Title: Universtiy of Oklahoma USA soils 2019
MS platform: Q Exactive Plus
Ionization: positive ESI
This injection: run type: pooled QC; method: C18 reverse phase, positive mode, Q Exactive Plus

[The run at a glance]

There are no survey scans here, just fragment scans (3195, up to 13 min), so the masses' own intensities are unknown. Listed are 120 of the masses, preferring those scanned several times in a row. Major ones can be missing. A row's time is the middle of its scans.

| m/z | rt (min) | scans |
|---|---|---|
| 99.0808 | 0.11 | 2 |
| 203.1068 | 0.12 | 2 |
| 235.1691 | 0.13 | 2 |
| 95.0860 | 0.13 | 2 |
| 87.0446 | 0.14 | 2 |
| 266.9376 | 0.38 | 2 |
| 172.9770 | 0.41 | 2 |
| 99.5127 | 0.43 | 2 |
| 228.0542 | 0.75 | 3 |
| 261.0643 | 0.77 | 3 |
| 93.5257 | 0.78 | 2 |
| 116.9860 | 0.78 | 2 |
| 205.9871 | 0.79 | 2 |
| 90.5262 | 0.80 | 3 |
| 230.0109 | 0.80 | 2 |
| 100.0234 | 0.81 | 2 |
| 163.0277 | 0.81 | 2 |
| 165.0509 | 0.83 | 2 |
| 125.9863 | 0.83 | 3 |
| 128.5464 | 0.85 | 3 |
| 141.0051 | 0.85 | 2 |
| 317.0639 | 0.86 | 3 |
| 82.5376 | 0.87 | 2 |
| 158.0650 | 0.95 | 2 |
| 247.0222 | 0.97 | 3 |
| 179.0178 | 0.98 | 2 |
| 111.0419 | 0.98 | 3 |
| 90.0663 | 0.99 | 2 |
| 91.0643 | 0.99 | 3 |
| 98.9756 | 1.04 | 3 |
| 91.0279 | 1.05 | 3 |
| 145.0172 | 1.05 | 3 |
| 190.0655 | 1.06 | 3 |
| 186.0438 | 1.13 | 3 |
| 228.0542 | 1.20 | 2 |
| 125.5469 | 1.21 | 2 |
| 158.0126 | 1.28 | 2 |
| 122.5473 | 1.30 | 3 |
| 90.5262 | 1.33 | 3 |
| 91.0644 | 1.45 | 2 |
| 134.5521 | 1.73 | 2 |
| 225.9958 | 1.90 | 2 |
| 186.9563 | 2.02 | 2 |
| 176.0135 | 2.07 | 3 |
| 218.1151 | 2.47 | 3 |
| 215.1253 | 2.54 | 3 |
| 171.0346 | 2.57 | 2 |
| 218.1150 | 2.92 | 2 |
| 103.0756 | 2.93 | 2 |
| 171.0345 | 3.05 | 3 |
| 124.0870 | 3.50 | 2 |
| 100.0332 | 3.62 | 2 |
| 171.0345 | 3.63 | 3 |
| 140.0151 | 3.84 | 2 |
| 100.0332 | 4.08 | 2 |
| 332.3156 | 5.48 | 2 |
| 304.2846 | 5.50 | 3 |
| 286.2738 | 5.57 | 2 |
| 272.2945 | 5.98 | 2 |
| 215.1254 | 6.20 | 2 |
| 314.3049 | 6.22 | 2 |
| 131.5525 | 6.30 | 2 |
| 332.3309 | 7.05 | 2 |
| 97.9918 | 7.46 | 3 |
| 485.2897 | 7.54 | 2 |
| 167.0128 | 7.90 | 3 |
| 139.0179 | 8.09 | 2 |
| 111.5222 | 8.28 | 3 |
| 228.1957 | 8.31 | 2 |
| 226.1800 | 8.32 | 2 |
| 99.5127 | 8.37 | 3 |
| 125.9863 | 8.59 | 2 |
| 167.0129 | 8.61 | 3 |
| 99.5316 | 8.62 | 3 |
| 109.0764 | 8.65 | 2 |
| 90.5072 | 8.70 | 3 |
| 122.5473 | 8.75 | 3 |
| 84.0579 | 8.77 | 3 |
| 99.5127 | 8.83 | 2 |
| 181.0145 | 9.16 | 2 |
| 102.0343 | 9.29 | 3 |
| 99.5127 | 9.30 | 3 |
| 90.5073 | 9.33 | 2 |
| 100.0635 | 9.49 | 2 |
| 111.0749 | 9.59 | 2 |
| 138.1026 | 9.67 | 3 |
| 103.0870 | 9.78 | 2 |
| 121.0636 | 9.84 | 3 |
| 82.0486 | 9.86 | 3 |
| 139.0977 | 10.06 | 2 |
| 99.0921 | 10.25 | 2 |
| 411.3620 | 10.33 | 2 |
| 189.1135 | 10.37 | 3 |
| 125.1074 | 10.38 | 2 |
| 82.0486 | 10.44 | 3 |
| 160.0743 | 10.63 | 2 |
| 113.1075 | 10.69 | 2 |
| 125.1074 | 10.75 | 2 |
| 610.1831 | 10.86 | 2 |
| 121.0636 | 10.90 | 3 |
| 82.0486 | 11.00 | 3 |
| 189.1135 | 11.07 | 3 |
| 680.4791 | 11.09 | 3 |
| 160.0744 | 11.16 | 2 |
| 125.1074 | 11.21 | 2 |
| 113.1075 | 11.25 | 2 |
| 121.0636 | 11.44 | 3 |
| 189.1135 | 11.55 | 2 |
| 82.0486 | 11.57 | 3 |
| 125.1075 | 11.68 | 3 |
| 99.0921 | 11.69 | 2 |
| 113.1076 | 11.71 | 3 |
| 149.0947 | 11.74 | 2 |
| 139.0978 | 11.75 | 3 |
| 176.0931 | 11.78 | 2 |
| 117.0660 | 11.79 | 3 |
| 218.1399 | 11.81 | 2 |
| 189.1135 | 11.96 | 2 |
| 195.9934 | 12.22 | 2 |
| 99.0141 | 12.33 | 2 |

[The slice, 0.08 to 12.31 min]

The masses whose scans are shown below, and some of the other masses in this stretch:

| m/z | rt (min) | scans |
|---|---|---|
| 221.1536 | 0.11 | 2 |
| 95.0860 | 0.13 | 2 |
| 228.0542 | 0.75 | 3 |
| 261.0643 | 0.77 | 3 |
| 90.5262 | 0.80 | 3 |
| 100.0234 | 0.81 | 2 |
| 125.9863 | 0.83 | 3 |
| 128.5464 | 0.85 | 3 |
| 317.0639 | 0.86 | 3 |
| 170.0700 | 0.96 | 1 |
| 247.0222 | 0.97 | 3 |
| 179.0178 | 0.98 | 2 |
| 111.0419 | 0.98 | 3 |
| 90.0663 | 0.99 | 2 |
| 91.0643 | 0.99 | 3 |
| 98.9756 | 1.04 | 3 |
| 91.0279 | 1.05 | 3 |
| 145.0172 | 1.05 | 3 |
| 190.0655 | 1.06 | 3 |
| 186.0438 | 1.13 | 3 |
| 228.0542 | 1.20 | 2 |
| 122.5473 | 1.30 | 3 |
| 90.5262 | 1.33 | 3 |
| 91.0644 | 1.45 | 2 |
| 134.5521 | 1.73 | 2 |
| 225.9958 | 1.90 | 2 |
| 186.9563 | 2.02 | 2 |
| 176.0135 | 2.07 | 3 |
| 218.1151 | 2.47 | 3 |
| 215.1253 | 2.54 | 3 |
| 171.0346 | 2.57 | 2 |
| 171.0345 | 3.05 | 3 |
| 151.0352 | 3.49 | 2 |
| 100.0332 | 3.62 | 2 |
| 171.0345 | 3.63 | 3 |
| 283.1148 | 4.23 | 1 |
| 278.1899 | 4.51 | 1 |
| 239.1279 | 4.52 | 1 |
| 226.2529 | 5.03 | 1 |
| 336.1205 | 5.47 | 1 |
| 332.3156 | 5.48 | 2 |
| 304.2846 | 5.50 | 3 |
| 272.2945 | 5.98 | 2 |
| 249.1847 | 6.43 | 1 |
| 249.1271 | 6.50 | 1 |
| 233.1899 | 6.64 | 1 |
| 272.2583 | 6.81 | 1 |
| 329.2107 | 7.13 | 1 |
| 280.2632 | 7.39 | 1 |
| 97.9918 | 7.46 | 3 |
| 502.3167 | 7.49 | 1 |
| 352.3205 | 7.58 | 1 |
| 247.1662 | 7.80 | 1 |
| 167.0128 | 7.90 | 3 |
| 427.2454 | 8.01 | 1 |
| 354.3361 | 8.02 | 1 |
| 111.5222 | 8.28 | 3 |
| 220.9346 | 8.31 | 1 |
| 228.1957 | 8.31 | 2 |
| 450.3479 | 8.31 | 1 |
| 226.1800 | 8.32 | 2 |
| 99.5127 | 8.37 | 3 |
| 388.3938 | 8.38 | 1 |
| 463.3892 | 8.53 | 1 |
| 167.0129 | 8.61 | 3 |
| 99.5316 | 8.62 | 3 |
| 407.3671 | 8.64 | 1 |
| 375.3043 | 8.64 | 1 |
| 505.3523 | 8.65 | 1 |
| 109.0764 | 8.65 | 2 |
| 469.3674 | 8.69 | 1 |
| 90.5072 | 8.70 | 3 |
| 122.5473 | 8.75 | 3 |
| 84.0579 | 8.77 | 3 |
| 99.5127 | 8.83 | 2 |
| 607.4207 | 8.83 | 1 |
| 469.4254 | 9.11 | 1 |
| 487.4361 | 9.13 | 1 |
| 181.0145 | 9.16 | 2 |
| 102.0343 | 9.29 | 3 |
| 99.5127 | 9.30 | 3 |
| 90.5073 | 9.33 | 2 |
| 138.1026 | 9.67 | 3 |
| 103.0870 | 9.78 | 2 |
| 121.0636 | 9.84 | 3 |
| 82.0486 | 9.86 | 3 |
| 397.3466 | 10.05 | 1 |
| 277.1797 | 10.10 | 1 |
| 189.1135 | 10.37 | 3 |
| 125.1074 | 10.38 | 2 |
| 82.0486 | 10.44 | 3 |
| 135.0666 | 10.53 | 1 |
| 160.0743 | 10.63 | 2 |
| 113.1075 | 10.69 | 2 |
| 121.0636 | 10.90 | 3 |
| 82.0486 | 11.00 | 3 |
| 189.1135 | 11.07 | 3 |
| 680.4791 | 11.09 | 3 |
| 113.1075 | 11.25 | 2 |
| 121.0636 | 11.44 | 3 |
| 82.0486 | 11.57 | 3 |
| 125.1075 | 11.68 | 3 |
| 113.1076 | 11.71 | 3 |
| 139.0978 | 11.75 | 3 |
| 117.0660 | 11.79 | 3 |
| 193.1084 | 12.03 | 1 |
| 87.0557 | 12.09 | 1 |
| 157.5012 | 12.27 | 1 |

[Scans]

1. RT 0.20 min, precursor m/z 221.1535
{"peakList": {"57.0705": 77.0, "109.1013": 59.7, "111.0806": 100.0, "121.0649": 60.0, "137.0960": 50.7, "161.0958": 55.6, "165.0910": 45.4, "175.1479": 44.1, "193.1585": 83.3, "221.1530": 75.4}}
The ion is C14H21O2+.
Peak formulas, by exact mass: 221.1530 = C14H21O2+ (precursor); 193.1585 = C13H21O+; 175.1479 = C13H19+; 165.0910 = C10H13O2+; 161.0958 = C11H13O+; 137.0960 = C9H13O+; 121.0649 = C8H9O+; 111.0806 = C7H11O+; 109.1013 = C8H13+; 57.0705 = C4H9+

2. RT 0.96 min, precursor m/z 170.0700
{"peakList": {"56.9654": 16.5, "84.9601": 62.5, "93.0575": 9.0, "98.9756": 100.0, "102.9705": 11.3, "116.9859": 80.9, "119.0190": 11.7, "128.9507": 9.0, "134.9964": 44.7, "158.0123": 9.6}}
Not annotated.

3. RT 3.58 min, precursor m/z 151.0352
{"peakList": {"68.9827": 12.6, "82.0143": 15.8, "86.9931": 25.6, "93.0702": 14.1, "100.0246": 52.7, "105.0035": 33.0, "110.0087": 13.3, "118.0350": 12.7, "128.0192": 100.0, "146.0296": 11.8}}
Probably not a sample metabolite as such: magnesium adduct ion, MgC5H7N2O2+.

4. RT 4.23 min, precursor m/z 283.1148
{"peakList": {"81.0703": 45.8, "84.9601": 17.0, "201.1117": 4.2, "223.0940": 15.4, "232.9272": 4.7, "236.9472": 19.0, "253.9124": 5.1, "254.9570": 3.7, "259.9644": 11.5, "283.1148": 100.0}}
Ion C12H20NaO6+, likely [M+Na]+ of C12H20O6; structure open.
Possible structures for C12H20O6 [M+Na]+ (probability): 2,2-bis(acetyloxymethyl)butyl acetate, CCC(COC(C)=O)(COC(C)=O)COC(C)=O (0.32); 4,6-diacetyloxyhexyl acetate, CC(=O)OCCCC(CCOC(C)=O)OC(C)=O (0.12); [(2S,3R,4S)-3,4-diacetyloxy-2-methylpentyl] acetate, CC(=O)OCC(C)C(OC(C)=O)C(C)OC(C)=O (0.04); none of these (0.52)
Peak formulas, by exact mass: 283.1148 = C12H20NaO6+ (precursor); 223.0940 = C10H16NaO4+; 201.1117 = C10H17O4+; 81.0703 = C6H9+

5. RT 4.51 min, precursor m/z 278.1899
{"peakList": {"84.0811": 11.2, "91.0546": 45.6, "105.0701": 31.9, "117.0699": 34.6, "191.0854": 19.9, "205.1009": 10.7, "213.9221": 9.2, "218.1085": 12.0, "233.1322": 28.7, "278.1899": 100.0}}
The ion is C20H24N+.
Peak formulas, by exact mass: 278.1899 = C20H24N+ (precursor); 233.1322 = C18H17+; 218.1085 = C17H14+•; 205.1009 = C16H13+; 191.0854 = C15H11+; 117.0699 = C9H9+; 105.0701 = C8H9+; 91.0546 = C7H7+; 84.0811 = C5H10N+

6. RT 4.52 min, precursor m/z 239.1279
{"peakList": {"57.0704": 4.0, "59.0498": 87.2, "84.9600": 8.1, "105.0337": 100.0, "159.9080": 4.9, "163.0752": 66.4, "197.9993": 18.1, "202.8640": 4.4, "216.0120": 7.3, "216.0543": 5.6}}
Ion C13H19O4+, likely [M+H]+ of C13H18O4; structure open.
Possible structures for C13H18O4 [M+H]+ (probability): 2-[2-(2-methoxyethoxy)ethoxy]-1-phenylethanone, COCCOCCOCC(=O)c1ccccc1 (0.14); 1-(2-hydroxypropoxy)propan-2-yl benzoate, CC(O)COCC(C)OC(=O)c1ccccc1 (0.09); none of these (0.77)
Peak formulas, by exact mass: 163.0752 = C10H11O2+; 105.0337 = C7H5O+; 59.0498 = C3H7O+; 57.0704 = C4H9+

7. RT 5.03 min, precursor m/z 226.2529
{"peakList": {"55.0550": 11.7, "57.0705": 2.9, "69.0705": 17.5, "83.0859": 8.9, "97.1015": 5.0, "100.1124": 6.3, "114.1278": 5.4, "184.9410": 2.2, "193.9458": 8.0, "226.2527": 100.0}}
Ion C15H32N+, likely [M+H]+ of C15H31N; structure open.
Peak formulas, by exact mass: 226.2527 = C15H32N+ (precursor); 114.1278 = C7H16N+; 100.1124 = C6H14N+; 97.1015 = C7H13+; 83.0859 = C6H11+; 69.0705 = C5H9+; 57.0705 = C4H9+; 55.0550 = C4H7+

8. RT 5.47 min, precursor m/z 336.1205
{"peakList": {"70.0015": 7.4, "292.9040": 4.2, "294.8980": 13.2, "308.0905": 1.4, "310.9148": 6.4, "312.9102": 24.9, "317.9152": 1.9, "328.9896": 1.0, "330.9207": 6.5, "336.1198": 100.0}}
The ion is C18H19NNaO4+. This ion alone may not settle the call.

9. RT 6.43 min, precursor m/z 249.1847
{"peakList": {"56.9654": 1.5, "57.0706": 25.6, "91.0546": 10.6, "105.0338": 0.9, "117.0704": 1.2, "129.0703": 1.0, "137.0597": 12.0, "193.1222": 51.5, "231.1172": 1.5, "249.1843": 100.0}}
The ion is C16H25O2+.
Peak formulas, by exact mass: 249.1843 = C16H25O2+ (precursor); 193.1222 = C12H17O2+; 137.0597 = C8H9O2+; 91.0546 = C7H7+; 57.0706 = C4H9+

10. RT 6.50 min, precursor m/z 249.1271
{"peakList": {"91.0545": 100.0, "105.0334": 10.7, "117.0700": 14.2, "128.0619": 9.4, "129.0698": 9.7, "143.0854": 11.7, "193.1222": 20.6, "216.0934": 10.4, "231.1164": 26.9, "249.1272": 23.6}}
The ion is C18H17O+.
Peak formulas, by exact mass: 249.1272 = C18H17O+ (precursor); 231.1164 = C18H15+; 216.0934 = C17H12+•; 143.0854 = C11H11+; 129.0698 = C10H9+; 117.0700 = C9H9+; 105.0334 = C7H5O+; 91.0545 = C7H7+

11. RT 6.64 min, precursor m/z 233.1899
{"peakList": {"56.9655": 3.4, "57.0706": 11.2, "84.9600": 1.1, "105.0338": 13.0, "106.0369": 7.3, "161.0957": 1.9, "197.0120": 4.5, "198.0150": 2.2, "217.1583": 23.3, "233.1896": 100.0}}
Ion C16H25O+, likely [M+H]+ of C16H24O; structure open.
Possible structures for C16H24O [M+H]+ (probability): 1-(3,5-ditert-butylphenyl)ethanone, CC(=O)c1cc(C(C)(C)C)cc(C(C)(C)C)c1 (0.34); none of these (0.66)
Peak formulas, by exact mass: 233.1896 = C16H25O+ (precursor); 217.1583 = C15H21O+; 161.0957 = C11H13O+; 105.0338 = C7H5O+; 57.0706 = C4H9+

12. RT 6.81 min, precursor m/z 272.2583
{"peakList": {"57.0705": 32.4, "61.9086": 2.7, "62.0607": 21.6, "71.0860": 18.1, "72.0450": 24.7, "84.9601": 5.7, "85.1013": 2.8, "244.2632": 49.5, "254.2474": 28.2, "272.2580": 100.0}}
[M+H]+ of NAE 14:0, C16H33NO2 (rule-based lipid annotation).
Peak formulas, by exact mass: 272.2580 = C16H34NO2+ (precursor); 254.2474 = C16H32NO+; 244.2632 = C15H34NO+; 85.1013 = C6H13+; 72.0450 = C3H6NO+; 71.0860 = C5H11+; 62.0607 = C2H8NO+; 57.0705 = C4H9+

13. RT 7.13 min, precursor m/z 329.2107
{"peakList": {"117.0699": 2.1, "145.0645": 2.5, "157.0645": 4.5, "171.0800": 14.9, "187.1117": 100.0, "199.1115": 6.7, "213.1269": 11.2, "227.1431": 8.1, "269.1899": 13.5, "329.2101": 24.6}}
The ion is C21H29O3+.
Peak formulas, by exact mass: 329.2101 = C21H29O3+ (precursor); 269.1899 = C19H25O+; 227.1431 = C16H19O+; 213.1269 = C15H17O+; 199.1115 = C14H15O+; 187.1117 = C13H15O+; 171.0800 = C12H11O+; 157.0645 = C11H9O+

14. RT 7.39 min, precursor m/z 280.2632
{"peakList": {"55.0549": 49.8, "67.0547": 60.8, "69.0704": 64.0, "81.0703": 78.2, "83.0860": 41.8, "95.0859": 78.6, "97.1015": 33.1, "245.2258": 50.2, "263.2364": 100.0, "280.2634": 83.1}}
The ion is C18H34NO+.
Peak formulas, by exact mass: 280.2634 = C18H34NO+ (precursor); 263.2364 = C18H31O+; 245.2258 = C18H29+; 97.1015 = C7H13+; 95.0859 = C7H11+; 83.0860 = C6H11+; 81.0703 = C6H9+; 69.0704 = C5H9+; 67.0547 = C5H7+; 55.0549 = C4H7+

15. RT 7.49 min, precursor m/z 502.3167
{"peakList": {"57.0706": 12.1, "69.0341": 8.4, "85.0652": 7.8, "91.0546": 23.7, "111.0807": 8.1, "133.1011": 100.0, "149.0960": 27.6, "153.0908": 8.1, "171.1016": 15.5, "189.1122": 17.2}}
[M+NH4]+ of C29H40O6, probably CCCc1ccc(C2OC(C(O)CO)C3OC(c4ccc(CCC)cc4)OC(CCC)C3O2)cc1.
Possible structures for C29H40O6 [M+NH4]+ (probability): CCCc1ccc(C2OC(C(O)CO)C3OC(c4ccc(CCC)cc4)OC(CCC)C3O2)cc1 (0.80); none of these (0.20)
Peak formulas, by exact mass: 189.1122 = C9H17O4+; 171.1016 = C9H15O3+; 153.0908 = C9H13O2+; 149.0960 = C10H13O+; 133.1011 = C10H13+; 111.0807 = C7H11O+; 91.0546 = C7H7+ benzyl/tropylium; 85.0652 = C5H9O+; 69.0341 = C4H5O+; 57.0706 = C4H9+

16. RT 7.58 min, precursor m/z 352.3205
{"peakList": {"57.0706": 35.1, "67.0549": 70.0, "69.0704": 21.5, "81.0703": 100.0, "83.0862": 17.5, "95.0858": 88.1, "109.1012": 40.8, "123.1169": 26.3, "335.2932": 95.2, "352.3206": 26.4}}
Ion C22H42NO2+, likely [M+NH4]+ of C22H38O2; structure open.
Peak formulas, by exact mass: 352.3206 = C22H42NO2+ (precursor); 123.1169 = C9H15+; 109.1012 = C8H13+; 95.0858 = C7H11+; 83.0862 = C6H11+; 81.0703 = C6H9+; 69.0704 = C5H9+; 67.0549 = C5H7+; 57.0706 = C4H9+

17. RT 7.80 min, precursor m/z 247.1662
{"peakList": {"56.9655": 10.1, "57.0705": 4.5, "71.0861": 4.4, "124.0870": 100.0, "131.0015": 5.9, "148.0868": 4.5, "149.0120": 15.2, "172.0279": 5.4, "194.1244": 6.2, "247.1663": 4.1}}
The ion is C12H19N6+.
Peak formulas, by exact mass: 247.1663 = C12H19N6+ (precursor); 148.0868 = C8H10N3+; 124.0870 = C6H10N3+; 71.0861 = C5H11+; 57.0705 = C4H9+

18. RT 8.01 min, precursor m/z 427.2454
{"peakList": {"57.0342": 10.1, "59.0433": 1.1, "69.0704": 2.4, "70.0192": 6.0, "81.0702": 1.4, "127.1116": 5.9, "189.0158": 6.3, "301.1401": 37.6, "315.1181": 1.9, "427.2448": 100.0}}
Ion formula probably C24H36NaO5+. A better scan would help confirm this.

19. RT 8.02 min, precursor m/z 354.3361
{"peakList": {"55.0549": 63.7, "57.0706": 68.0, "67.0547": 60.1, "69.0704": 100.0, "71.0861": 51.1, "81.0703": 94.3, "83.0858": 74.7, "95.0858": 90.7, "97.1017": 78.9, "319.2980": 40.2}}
The ion is C22H44NO2+.
Peak formulas, by exact mass: 97.1017 = C7H13+; 95.0858 = C7H11+; 83.0858 = C6H11+; 81.0703 = C6H9+; 71.0861 = C5H11+; 69.0704 = C5H9+; 67.0547 = C5H7+; 57.0706 = C4H9+; 55.0549 = C4H7+

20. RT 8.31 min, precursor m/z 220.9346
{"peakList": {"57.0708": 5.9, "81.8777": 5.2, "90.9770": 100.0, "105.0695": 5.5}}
Reads as inorganic or metal-containing ion.

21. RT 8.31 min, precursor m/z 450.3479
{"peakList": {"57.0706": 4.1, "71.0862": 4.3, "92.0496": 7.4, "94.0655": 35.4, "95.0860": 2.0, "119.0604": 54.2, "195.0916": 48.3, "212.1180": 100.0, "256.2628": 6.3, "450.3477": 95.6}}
Ion C29H44N3O+, likely [M+H]+ of C29H43N3O; structure open. Class: Benzene and substituted derivatives.
Possible structures for C29H43N3O [M+H]+ (probability): CCCCCCCCCCCCCCCC(=O)NC(=Nc1ccccc1)Nc1ccccc1 (in silico) (0.22); none of these (0.78)
Peak formulas, by exact mass: 450.3477 = C29H44N3O+ (precursor); 256.2628 = C16H34NO+; 212.1180 = C13H14N3+; 195.0916 = C13H11N2+; 119.0604 = C7H7N2+; 94.0655 = C6H8N+; 92.0496 = C6H6N+; 71.0862 = C5H11+; 57.0706 = C4H9+

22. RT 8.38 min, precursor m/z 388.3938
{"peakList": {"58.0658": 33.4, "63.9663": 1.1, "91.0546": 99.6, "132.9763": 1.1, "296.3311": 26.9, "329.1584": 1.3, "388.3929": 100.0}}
The ion is C27H50N+.
Peak formulas, by exact mass: 388.3929 = C27H50N+ (precursor); 296.3311 = C20H42N+; 91.0546 = C7H7+; 58.0658 = C3H8N+

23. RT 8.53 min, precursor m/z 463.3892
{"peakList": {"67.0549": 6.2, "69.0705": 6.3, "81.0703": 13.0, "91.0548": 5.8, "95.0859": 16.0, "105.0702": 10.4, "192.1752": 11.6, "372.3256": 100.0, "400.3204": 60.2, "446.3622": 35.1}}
The ion is C28H51N2O3+.
Peak formulas, by exact mass: 446.3622 = C28H48NO3+; 400.3204 = C26H42NO2+; 372.3256 = C25H42NO+; 192.1752 = C13H22N+; 105.0702 = C8H9+; 95.0859 = C7H11+; 91.0548 = C7H7+; 81.0703 = C6H9+; 69.0705 = C5H9+; 67.0549 = C5H7+

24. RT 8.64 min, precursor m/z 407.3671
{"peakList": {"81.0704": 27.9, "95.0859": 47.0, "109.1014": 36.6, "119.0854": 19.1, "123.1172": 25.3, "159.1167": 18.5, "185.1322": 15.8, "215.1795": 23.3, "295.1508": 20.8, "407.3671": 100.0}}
The ion is C30H47+.
Peak formulas, by exact mass: 407.3671 = C30H47+ (precursor); 215.1795 = C16H23+; 185.1322 = C14H17+; 159.1167 = C12H15+; 123.1172 = C9H15+; 119.0854 = C9H11+; 109.1014 = C8H13+; 95.0859 = C7H11+; 81.0704 = C6H9+

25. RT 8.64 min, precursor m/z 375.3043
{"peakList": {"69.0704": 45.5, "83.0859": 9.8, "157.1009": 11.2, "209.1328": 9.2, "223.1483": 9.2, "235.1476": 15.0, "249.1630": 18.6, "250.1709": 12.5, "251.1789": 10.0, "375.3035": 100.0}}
The ion is C28H39+.
Peak formulas, by exact mass: 375.3035 = C28H39+ (precursor); 251.1789 = C19H23+; 250.1709 = C19H22+•; 235.1476 = C18H19+; 223.1483 = C17H19+; 209.1328 = C16H17+; 157.1009 = C12H13+; 83.0859 = C6H11+; 69.0704 = C5H9+

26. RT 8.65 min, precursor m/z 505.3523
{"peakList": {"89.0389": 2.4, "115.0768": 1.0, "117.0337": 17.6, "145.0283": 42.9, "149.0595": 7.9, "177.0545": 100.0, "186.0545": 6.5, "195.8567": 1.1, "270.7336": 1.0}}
The ion is C30H49O6+.
Peak formulas, by exact mass: 177.0545 = C10H9O3+; 149.0595 = C9H9O2+; 145.0283 = C9H5O2+; 117.0337 = C8H5O+

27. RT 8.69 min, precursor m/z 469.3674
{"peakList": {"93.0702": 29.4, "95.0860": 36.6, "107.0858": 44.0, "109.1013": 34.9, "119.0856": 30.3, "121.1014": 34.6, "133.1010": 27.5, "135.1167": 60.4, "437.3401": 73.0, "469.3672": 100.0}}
The ion is C31H49O3+.
Peak formulas, by exact mass: 469.3672 = C31H49O3+ (precursor); 437.3401 = C30H45O2+; 135.1167 = C10H15+; 133.1010 = C10H13+; 121.1014 = C9H13+; 119.0856 = C9H11+; 109.1013 = C8H13+; 107.0858 = C8H11+; 95.0860 = C7H11+; 93.0702 = C7H9+

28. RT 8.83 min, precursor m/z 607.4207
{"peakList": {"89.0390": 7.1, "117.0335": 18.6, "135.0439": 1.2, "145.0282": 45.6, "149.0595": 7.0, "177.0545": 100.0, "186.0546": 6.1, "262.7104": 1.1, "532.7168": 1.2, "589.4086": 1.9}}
The ion is C35H59O8+.
Peak formulas, by exact mass: 177.0545 = C10H9O3+; 149.0595 = C9H9O2+; 145.0282 = C9H5O2+; 117.0335 = C8H5O+; 89.0390 = C7H5+

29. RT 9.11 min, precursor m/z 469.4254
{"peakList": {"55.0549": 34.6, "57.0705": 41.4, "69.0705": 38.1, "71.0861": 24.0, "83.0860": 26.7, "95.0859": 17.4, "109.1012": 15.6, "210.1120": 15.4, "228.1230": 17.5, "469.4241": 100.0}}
The ion is C29H57O4+.
Peak formulas, by exact mass: 469.4241 = C29H57O4+ (precursor); 109.1012 = C8H13+; 95.0859 = C7H11+; 83.0860 = C6H11+; 71.0861 = C5H11+; 69.0705 = C5H9+; 57.0705 = C4H9+; 55.0549 = C4H7+

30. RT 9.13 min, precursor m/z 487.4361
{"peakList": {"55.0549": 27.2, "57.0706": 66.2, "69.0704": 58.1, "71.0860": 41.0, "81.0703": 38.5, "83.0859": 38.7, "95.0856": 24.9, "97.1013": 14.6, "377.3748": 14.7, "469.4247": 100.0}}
Tentatively the lipid MG 26:0;O (C29H58O5, [M+H]+).
Peak formulas, by exact mass: 469.4247 = C29H57O4+; 97.1013 = C7H13+; 95.0856 = C7H11+; 83.0859 = C6H11+; 81.0703 = C6H9+; 71.0860 = C5H11+; 69.0704 = C5H9+; 57.0706 = C4H9+; 55.0549 = C4H7+

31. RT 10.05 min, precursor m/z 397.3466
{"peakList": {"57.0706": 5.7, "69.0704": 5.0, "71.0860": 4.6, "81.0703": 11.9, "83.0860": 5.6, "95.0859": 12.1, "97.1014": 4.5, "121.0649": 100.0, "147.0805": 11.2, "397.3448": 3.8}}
Ion formula probably C28H45O+.
Peak formulas, by exact mass: 397.3448 = C28H45O+ (precursor); 147.0805 = C10H11O+; 121.0649 = C8H9O+; 97.1014 = C7H13+; 95.0859 = C7H11+; 83.0860 = C6H11+; 81.0703 = C6H9+; 71.0860 = C5H11+; 69.0704 = C5H9+; 57.0706 = C4H9+

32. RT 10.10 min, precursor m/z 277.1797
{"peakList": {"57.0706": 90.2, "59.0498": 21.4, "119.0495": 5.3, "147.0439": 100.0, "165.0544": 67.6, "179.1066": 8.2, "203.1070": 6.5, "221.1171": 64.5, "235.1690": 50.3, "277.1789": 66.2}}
The ion is C17H25O3+. Class: Cinnamic acids and derivatives.
Peak formulas, by exact mass: 277.1789 = C17H25O3+ (precursor); 235.1690 = C15H23O2+; 221.1171 = C13H17O3+; 203.1070 = C13H15O2+; 179.1066 = C11H15O2+; 165.0544 = C9H9O3+; 147.0439 = C9H7O2+; 119.0495 = C8H7O+; 59.0498 = C3H7O+; 57.0706 = C4H9+

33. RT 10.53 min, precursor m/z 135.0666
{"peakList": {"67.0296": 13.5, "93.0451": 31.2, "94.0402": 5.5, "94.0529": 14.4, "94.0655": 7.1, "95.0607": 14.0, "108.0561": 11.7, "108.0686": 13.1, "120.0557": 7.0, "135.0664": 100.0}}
Ion C6H7N4+, likely [M+H]+ of C6H6N4; structure open.
Peak formulas, by exact mass: 135.0664 = C6H7N4+ (precursor); 108.0561 = C5H6N3+; 95.0607 = C5H7N2+; 94.0529 = C5H6N2+•; 94.0402 = C4H4N3+; 93.0451 = C5H5N2+; 67.0296 = C3H3N2+

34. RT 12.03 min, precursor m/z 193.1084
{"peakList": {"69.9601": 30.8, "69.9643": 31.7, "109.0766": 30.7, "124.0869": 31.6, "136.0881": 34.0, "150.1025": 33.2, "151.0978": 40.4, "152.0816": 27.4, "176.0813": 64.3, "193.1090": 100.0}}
Ion formula probably C9H13N4O+.
Peak formulas, by exact mass: 193.1090 = C9H13N4O+ (precursor); 176.0813 = C9H10N3O+; 152.0816 = C7H10N3O+; 151.0978 = C7H11N4+; 150.1025 = C8H12N3+; 124.0869 = C6H10N3+; 109.0766 = C6H9N2+

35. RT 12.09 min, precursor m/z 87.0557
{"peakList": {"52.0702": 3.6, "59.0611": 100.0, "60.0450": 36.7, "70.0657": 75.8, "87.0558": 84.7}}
Ion C3H7N2O+, likely [M+H]+ of C3H6N2O; structure open.
Possible structures for C3H6N2O [M+H]+ (probability): N-methanimidoyl-N-methylformamide, CN(C=N)C=O (0.36); 3-aminoazetidin-2-one, NC1CNC1=O (0.07); N-(methyliminomethyl)formamide, CN=CNC=O (0.05); none of these (0.52)
Peak formulas, by exact mass: 87.0558 = C3H7N2O+ (precursor); 60.0450 = C2H6NO+; 59.0611 = C2H7N2+

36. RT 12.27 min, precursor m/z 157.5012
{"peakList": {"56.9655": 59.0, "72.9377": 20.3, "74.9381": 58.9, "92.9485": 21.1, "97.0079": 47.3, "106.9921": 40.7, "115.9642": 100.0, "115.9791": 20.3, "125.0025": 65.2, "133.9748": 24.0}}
No confident match or formula.

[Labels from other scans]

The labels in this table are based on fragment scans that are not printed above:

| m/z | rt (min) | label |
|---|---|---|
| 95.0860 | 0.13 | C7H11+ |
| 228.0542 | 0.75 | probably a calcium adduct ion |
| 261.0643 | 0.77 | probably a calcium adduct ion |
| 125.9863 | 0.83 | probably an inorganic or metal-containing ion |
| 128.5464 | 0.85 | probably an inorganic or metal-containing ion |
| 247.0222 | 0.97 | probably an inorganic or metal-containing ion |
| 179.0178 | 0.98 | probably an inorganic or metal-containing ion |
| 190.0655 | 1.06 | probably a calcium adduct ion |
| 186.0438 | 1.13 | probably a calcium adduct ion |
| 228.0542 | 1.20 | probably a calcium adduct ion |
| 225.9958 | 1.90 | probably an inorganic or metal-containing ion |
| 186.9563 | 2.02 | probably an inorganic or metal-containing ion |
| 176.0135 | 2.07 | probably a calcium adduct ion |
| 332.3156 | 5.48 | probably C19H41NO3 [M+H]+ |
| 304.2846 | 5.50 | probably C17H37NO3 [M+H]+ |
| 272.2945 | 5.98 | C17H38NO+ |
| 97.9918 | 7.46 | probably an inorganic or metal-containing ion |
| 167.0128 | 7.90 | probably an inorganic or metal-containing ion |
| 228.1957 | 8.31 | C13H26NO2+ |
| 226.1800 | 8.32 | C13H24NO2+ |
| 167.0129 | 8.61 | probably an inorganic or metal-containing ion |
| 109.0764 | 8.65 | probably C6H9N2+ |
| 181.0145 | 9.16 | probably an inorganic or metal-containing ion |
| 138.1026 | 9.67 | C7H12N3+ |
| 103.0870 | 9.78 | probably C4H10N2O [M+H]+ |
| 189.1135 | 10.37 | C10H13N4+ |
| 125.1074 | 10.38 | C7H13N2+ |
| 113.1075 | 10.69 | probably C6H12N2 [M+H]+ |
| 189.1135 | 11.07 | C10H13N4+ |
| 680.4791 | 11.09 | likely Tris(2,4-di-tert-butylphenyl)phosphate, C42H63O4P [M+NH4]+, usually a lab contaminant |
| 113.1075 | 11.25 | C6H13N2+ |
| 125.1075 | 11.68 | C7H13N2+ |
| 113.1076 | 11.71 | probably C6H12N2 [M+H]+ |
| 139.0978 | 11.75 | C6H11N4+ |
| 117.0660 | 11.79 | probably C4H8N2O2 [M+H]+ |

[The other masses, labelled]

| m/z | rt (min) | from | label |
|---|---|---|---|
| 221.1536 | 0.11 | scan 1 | C14H21O2+ |
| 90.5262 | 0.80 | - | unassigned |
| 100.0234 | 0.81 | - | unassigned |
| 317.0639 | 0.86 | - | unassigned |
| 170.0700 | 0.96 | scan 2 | unassigned |
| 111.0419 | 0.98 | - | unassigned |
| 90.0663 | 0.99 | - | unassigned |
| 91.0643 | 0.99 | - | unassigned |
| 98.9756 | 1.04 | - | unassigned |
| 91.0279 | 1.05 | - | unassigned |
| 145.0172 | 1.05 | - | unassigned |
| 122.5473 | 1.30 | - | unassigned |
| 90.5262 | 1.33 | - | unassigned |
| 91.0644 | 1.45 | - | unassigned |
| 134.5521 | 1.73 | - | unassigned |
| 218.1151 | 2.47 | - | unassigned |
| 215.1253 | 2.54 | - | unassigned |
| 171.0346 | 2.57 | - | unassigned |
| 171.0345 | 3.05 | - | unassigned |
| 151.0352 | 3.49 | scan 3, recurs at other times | probably a magnesium adduct ion (perhaps background, or a peak's tail) |
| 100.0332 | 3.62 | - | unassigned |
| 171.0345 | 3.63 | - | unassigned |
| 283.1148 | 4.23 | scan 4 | probably C12H20O6 [M+Na]+ |
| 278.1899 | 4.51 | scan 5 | C20H24N+ |
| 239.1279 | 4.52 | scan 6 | probably C13H18O4 [M+H]+ |
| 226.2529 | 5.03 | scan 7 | probably C15H31N [M+H]+ |
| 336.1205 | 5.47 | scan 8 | probably C18H19NNaO4+ |
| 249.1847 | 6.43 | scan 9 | C16H25O2+ |
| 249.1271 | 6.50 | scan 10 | C18H17O+ |
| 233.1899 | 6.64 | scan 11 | probably C16H24O [M+H]+ |
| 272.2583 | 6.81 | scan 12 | NAE 14:0, C16H33NO2 [M+H]+ |
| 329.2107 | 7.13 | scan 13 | C21H29O3+ |
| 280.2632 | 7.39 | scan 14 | C18H34NO+ |
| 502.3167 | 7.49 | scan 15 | likely CCCc1ccc(C2OC(C(O)CO)C3OC(c4ccc(CCC)cc4)OC(CCC)C3O2)cc1, C29H40O6 [M+NH4]+ |
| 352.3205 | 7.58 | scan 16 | probably C22H38O2 [M+NH4]+ |
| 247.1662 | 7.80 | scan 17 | C12H19N6+ |
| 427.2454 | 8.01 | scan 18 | tentatively C24H36NaO5+ |
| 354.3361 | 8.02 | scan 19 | C22H44NO2+ |
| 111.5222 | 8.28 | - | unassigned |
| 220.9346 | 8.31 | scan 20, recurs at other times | probably an inorganic or metal-containing ion (perhaps background, or a peak's tail) |
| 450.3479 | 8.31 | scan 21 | probably C29H43N3O [M+H]+ |
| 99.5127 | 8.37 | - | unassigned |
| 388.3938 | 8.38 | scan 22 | C27H50N+ |
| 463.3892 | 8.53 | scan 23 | C28H51N2O3+ |
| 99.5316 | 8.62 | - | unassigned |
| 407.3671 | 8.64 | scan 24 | C30H47+ |
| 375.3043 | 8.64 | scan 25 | C28H39+ |
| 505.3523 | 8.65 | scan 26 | C30H49O6+ |
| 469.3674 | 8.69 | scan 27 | C31H49O3+ |
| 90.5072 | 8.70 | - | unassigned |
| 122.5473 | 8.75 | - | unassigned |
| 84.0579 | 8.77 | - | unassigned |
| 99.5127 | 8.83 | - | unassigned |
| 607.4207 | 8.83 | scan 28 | C35H59O8+ |
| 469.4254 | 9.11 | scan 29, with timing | probably [M+H-H2O]+ of the molecule that gives 487.4361 (tentatively MG 26:0;O) |
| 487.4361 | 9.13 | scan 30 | tentatively MG 26:0;O, C29H58O5 [M+H]+ |
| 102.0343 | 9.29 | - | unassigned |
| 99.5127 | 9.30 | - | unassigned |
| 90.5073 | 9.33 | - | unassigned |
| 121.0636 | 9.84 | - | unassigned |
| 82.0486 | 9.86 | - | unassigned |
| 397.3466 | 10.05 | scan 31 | tentatively C28H45O+ |
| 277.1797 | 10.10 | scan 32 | C17H25O3+ |
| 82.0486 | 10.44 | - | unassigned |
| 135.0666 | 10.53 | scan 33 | probably C6H6N4 [M+H]+ |
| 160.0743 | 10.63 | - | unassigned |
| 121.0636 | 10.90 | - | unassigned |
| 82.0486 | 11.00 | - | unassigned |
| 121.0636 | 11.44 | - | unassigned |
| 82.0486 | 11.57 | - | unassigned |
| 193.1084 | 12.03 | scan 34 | tentatively C9H13N4O+ |
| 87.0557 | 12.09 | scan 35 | probably C3H6N2O [M+H]+ |
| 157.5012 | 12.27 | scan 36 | unassigned |

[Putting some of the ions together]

- At 9.13 min, 2 masses probably come from one molecule, tentatively MG 26:0;O (C29H58O5): 487.4361 [M+H]+ and 469.4254 [M+H-H2O]+.